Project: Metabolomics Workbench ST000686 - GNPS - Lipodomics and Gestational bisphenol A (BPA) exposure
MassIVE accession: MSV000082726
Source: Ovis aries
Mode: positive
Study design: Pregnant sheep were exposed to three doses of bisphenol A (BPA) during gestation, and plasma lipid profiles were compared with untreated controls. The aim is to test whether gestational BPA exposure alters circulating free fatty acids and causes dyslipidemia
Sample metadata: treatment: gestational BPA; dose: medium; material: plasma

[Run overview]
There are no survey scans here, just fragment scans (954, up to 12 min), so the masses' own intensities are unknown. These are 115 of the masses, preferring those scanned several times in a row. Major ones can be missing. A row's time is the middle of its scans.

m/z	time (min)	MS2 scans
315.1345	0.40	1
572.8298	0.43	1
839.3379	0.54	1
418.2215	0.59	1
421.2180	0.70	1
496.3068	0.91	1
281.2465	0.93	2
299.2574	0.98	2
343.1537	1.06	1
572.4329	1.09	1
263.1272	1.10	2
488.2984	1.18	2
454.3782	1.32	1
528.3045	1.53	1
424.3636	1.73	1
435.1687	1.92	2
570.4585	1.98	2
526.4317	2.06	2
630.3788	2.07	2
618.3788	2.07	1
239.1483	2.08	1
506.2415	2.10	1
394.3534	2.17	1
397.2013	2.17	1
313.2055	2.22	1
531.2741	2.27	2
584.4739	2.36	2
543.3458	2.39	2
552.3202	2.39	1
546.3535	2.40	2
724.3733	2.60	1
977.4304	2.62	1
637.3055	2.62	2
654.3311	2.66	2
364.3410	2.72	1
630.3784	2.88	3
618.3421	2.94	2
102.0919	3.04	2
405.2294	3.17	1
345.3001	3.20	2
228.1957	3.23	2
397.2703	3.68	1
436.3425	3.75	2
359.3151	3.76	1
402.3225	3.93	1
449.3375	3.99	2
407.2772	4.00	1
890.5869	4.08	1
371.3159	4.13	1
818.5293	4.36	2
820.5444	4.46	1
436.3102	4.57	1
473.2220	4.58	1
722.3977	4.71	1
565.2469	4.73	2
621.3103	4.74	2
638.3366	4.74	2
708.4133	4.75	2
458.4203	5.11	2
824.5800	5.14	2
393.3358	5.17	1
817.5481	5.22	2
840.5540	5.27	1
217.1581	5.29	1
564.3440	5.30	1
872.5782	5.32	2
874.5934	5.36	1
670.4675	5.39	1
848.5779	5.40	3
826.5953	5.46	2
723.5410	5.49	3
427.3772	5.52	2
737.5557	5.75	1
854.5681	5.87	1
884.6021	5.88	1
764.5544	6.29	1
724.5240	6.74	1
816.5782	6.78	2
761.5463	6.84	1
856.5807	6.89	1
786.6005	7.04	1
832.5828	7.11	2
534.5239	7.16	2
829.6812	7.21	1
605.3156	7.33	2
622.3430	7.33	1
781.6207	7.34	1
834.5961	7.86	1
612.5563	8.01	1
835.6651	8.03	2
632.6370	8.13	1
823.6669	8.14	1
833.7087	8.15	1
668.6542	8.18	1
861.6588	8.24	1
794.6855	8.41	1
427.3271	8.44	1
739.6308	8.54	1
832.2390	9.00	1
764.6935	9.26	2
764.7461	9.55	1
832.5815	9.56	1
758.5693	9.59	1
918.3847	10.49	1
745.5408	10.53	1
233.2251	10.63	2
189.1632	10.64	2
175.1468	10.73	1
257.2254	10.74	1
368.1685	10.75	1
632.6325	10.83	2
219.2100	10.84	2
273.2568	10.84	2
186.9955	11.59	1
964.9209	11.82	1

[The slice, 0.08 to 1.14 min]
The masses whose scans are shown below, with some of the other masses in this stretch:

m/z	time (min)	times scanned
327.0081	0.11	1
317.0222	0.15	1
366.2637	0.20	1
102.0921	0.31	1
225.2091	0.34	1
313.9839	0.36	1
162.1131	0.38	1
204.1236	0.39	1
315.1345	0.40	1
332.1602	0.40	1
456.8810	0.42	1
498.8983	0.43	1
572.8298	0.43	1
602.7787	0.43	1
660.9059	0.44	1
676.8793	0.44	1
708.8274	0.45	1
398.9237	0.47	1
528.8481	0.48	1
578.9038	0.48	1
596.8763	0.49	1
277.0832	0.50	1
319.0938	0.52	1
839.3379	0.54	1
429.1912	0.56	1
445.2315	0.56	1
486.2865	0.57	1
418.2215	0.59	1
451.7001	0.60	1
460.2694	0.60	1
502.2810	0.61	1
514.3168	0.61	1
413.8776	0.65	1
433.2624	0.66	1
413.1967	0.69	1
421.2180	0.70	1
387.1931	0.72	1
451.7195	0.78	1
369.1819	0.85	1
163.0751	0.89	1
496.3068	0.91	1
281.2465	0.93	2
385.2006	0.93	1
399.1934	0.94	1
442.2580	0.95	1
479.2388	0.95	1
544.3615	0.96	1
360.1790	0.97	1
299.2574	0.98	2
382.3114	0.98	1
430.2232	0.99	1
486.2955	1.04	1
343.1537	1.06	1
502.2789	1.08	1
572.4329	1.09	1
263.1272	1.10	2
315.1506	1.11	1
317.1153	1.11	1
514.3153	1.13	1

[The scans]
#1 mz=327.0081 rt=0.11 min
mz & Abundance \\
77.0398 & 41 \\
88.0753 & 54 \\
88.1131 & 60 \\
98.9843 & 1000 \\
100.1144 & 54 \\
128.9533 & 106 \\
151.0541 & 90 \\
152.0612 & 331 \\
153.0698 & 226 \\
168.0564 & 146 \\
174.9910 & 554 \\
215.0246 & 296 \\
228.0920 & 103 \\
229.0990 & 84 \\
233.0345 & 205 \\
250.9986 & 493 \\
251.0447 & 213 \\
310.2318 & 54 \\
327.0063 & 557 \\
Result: Ion C9H19Cl3O4P+, likely [M+H]+ of C9H18Cl3O4P; structure open.

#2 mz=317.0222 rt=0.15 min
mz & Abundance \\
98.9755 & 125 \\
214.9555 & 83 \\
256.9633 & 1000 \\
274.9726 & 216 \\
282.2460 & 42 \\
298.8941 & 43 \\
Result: Reads as inorganic or metal-containing ion. (p = 0.80)

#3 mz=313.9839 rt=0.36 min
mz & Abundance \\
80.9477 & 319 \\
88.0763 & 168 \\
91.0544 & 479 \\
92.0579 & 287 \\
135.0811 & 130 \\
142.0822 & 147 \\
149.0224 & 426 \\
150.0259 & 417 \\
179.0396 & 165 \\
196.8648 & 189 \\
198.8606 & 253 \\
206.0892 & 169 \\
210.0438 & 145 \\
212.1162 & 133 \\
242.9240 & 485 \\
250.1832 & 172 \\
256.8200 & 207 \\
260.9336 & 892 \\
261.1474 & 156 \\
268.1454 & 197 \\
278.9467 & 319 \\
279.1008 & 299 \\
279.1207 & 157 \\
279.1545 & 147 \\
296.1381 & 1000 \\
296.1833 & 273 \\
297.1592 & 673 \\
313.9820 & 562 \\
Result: Precursor loses H2O + NH3 to 278.9467. Fragments with one fitting formula: 91.0544 C7H7+, 88.0763 C4H10NO+.

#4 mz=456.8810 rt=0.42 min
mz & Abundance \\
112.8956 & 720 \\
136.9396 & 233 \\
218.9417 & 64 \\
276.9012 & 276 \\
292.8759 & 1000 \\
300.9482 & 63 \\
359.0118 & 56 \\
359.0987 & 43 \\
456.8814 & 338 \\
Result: Reads as inorganic or metal-containing ion. (p = 0.80)

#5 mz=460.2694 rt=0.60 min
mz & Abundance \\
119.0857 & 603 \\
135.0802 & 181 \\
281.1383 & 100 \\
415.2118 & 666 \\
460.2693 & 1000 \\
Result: Tentative composition C26H38NO6+. (p = 0.59).
Assigned peaks:
- 119.0857 C9H11+
- 135.0802 C9H11O+
- 281.1383 C15H21O5+
- 415.2118 C24H31O6+
- 460.2693 C26H38NO6+ (precursor)

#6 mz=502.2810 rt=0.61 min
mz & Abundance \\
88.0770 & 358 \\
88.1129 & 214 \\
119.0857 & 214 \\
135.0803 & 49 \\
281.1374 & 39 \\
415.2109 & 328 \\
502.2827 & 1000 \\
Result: Fragments with one fitting formula: 119.0857 C9H11+, 88.1129 C5H14N+.

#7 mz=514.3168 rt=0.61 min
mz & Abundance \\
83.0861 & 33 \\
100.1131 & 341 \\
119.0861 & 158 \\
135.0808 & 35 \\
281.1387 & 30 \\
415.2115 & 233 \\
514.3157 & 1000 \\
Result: Fragments with one fitting formula: 119.0861 C9H11+, 100.1131 C6H14N+, 83.0861 C6H11+. Ranked ion formulas (unconfirmed): C30H44NO6+, score 0.50.

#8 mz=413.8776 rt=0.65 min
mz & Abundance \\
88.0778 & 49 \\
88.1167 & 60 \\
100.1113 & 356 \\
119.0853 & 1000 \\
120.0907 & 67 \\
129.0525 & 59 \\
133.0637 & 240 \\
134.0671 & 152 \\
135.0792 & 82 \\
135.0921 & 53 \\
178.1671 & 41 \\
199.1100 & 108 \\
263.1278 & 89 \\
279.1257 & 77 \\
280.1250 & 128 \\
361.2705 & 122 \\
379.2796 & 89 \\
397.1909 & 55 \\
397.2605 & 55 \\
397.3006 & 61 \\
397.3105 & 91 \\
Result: Fragments with one fitting formula: 119.0853 C9H11+, 100.1113 C6H14N+.

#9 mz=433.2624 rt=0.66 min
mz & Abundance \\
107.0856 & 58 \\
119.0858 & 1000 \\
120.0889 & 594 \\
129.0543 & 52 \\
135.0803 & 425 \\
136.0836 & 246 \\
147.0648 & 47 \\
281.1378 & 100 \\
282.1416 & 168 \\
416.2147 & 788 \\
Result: Fragments with one fitting formula: 119.0858 C9H11+, 107.0856 C8H11+.

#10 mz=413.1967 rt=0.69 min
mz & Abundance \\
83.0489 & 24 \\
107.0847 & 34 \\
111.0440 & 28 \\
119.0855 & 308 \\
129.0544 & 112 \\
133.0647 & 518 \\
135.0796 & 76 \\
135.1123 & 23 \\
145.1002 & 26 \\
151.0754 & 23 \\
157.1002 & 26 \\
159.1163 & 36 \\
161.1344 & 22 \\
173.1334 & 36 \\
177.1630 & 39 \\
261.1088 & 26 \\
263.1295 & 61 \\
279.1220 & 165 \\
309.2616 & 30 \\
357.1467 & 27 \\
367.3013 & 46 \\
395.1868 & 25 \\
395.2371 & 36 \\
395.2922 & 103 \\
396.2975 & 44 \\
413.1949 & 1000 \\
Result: Ion C24H29O6+, likely [M+H]+ of C24H28O6; structure open. (p = 0.83).
Assigned peaks:
- 83.0489 C5H7O+
- 107.0847 C8H11+
- 111.0440 C6H7O2+
- 119.0855 C9H11+
- 129.0544 C6H9O3+
- 133.0647 C9H9O+
- 135.0796 C9H11O+
- 145.1002 C11H13+
- 151.0754 C9H11O2+
- 157.1002 C12H13+
- 159.1163 C12H15+
- 173.1334 C13H17+
- 177.1630 C13H21+
- 263.1295 C15H19O4+
- 279.1220 C15H19O5+
- 395.1868 C24H27O5+
- 413.1949 C24H29O6+ (precursor)

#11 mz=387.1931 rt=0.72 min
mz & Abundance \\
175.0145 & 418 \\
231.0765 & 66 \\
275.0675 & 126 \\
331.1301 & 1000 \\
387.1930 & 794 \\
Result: Tentative composition C21H27N2O5+. A better scan would help confirm this. (p = 0.64).
Assigned peaks:
- 231.0765 C12H11N2O3+
- 275.0675 C13H11N2O5+
- 331.1301 C17H19N2O5+
- 387.1930 C21H27N2O5+ (precursor)

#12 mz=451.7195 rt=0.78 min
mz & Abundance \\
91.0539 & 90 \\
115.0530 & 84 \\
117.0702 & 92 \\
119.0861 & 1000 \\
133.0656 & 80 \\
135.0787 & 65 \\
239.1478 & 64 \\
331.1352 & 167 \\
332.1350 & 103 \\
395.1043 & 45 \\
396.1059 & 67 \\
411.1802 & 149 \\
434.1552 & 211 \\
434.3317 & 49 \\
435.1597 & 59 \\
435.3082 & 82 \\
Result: Fragments with one fitting formula: 119.0861 C9H11+, 117.0702 C9H9+, 91.0539 C7H7+.

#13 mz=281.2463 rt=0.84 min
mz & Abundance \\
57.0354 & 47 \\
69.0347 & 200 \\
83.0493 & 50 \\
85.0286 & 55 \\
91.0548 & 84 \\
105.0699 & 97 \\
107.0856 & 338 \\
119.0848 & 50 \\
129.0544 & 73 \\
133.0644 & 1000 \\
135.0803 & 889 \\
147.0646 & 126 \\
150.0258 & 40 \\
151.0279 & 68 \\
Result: Tentative composition C18H33O2+. Another ion of the same compound would help confirm this. (p = 0.65).
Assigned peaks:
- 69.0347 C4H5O+
- 83.0493 C5H7O+
- 85.0286 C4H5O2+
- 91.0548 C7H7+
- 105.0699 C8H9+
- 107.0856 C8H11+
- 119.0848 C9H11+
- 135.0803 C9H11O+

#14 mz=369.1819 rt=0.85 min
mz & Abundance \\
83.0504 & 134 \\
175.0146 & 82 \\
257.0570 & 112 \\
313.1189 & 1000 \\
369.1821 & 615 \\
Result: Tentative composition C21H25N2O4+. (p = 0.73).
Assigned peaks:
- 257.0570 C13H9N2O4+
- 313.1189 C17H17N2O4+
- 369.1821 C21H25N2O4+ (precursor)

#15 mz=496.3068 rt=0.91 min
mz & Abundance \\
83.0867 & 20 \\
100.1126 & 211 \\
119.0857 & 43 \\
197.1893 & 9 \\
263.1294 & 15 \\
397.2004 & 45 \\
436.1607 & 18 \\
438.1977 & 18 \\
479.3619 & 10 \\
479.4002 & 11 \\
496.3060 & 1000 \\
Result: Fragments with one fitting formula: 119.0857 C9H11+, 100.1126 C6H14N+. Ranked ion formulas (unconfirmed): C30H42NO5+, score 0.35.

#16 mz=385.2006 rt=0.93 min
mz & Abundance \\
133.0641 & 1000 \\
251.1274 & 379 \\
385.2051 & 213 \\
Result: Ion C23H29O5+, likely [M+H]+ of C23H28O5; structure open. (p = 0.85).
Assigned peaks:
- 133.0641 C9H9O+
- 251.1274 C14H19O4+
- 385.2051 C23H29O5+ (precursor)

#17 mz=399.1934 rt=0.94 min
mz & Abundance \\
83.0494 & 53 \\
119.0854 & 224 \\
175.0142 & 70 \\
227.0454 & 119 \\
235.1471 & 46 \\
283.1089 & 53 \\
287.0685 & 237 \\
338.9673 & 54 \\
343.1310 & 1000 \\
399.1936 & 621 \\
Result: Precursor loses C4H8 to 343.1310. Fragments with one fitting formula: 119.0854 C9H11+. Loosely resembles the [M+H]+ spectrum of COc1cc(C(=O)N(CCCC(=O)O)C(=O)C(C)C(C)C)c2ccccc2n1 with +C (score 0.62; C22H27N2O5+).

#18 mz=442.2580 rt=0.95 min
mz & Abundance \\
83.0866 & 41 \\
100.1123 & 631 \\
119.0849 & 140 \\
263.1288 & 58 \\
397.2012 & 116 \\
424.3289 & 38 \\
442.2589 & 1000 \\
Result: Precursor loses C2H7N to 397.2012. Ranked ion formulas (unconfirmed): C26H36NO5+, score 0.65. If C26H36NO5+: assigned product ions: 397.2012 C24H29O5+, 263.1288 C15H19O4+, 119.0849 C9H11+, 100.1123 C6H14N+, 83.0866 C6H11+.

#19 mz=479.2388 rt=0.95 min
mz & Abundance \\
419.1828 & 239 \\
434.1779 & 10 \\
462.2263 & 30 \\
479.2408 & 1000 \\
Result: Tentative composition C27H36NaO6+. A better scan would help confirm this. (p = 0.78).
Assigned peaks:
- 419.1828 C24H28NaO5+
- 479.2408 C27H36NaO6+ (precursor)

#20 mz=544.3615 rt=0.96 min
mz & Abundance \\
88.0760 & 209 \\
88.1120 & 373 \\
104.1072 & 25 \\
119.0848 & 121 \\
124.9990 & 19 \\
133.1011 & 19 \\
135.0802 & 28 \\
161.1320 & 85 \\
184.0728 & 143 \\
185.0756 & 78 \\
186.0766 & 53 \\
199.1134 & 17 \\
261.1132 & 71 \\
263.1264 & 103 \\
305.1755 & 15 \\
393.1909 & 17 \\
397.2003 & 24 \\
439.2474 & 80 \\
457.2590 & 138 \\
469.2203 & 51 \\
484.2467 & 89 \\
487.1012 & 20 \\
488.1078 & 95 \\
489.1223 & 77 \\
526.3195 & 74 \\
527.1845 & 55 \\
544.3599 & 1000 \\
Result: Fragments with one fitting formula: 161.1320 C12H17+, 133.1011 C10H13+, 104.1072 C5H14NO+, 88.1120 C5H14N+, 88.0760 C4H10NO+.

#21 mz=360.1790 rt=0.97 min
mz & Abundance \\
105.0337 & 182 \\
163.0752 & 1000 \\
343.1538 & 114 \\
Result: [M+NH4]+ of C20H22O5; a weak lead is Di(propylene glycol) dibenzoate, CC(COCC(C)OC(=O)c1ccccc1)OC(=O)c1ccccc1 or something close to it. (p = 0.64).
Candidates for C20H22O5 [M+NH4]+, with the chance of each:
- Di(propylene glycol) dibenzoate, CC(COCC(C)OC(=O)c1ccccc1)OC(=O)c1ccccc1, p=0.29
- 2-(2-benzoyloxypropoxy)propyl benzoate, CC(COC(=O)c1ccccc1)OCC(C)OC(=O)c1ccccc1, p=0.10
- 2-(1-benzoyloxypropan-2-yloxy)propyl benzoate, CC(COC(=O)c1ccccc1)OC(C)COC(=O)c1ccccc1, p=0.08
- 3-(3-benzoyloxypropoxy)propyl benzoate, O=C(OCCCOCCCOC(=O)c1ccccc1)c1ccccc1, p=0.07
- none of these, p=0.46
Assigned peaks:
- 105.0337 C7H5O+
- 163.0752 C10H11O2+
- 343.1538 C20H23O5+

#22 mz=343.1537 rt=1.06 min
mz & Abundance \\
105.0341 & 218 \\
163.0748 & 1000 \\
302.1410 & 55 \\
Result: [M+H]+ of C20H22O5; best candidate, uncertain: Di(propylene glycol) dibenzoate, CC(COCC(C)OC(=O)c1ccccc1)OC(=O)c1ccccc1. (p = 0.69). Likely class: Benzene and substituted derivatives.
Candidates for C20H22O5 [M+H]+, with the chance of each:
- Di(propylene glycol) dibenzoate, CC(COCC(C)OC(=O)c1ccccc1)OC(=O)c1ccccc1, p=0.69
- 2-(2-benzoyloxypropoxy)propyl benzoate, CC(COC(=O)c1ccccc1)OCC(C)OC(=O)c1ccccc1, p=0.09
- 3-(3-benzoyloxypropoxy)propyl benzoate, O=C(OCCCOCCCOC(=O)c1ccccc1)c1ccccc1, p=0.08
- 2-(1-benzoyloxypropan-2-yloxy)propyl benzoate, CC(COC(=O)c1ccccc1)OC(C)COC(=O)c1ccccc1, p=0.08
- none of these, p=0.06
Assigned peaks:
- 105.0341 C7H5O+
- 163.0748 C10H11O2+

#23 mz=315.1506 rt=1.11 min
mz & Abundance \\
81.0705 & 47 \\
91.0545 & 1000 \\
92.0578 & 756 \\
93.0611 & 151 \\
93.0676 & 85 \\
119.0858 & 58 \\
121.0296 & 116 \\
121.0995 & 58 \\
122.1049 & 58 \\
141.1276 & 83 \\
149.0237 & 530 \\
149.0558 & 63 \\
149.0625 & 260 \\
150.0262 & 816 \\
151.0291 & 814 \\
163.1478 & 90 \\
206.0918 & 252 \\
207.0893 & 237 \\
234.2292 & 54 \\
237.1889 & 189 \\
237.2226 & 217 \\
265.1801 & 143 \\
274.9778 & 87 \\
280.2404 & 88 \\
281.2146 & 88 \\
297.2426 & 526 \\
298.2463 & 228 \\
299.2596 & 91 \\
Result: Tentative composition C19H21O4+. What was isolated is the M+2 isotope of that ion.

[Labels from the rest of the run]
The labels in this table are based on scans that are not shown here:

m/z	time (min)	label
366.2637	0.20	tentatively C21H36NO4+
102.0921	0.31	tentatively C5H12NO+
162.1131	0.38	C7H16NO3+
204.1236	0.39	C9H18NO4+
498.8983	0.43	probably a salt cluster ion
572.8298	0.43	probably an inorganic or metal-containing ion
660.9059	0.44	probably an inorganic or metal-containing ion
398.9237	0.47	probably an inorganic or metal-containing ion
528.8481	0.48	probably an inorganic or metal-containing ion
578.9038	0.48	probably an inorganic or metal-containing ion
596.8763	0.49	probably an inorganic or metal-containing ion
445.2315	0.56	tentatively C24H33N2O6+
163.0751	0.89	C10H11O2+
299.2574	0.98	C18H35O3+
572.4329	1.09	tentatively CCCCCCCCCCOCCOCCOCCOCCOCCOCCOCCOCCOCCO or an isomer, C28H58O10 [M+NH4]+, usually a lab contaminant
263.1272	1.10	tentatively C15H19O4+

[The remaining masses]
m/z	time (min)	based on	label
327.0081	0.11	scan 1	probably C9H18Cl3O4P [M+H]+
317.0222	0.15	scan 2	probably an inorganic or metal-containing ion
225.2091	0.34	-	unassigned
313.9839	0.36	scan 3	unassigned
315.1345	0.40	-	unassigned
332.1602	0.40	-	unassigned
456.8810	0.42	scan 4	probably an inorganic or metal-containing ion
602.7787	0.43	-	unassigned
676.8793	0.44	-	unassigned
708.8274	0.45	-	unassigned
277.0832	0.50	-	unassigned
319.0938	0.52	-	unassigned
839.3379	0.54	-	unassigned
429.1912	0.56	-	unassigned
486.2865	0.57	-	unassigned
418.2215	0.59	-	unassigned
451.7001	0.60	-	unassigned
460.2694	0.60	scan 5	tentatively C26H38NO6+
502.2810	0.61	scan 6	unassigned
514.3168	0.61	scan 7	unassigned
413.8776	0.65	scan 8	unassigned
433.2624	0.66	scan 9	unassigned
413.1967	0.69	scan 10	probably C24H28O6 [M+H]+
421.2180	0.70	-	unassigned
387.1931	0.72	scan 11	tentatively C21H27N2O5+
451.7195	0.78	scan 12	unassigned
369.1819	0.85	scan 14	tentatively C21H25N2O4+
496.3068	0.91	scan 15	unassigned
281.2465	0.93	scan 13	tentatively C18H33O2+
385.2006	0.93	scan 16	probably C23H28O5 [M+H]+
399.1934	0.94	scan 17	unassigned
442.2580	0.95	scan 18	unassigned
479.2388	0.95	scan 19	tentatively C27H36NaO6+
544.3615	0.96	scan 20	unassigned
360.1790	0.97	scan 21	tentatively Di(propylene glycol) dibenzoate or an isomer, C20H22O5 [M+NH4]+, usually a lab contaminant
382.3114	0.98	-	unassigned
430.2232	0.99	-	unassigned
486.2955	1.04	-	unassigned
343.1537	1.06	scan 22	tentatively Di(propylene glycol) dibenzoate, C20H22O5 [M+H]+, usually a lab contaminant
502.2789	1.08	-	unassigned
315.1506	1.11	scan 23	perhaps an isotope peak of C19H21O4+
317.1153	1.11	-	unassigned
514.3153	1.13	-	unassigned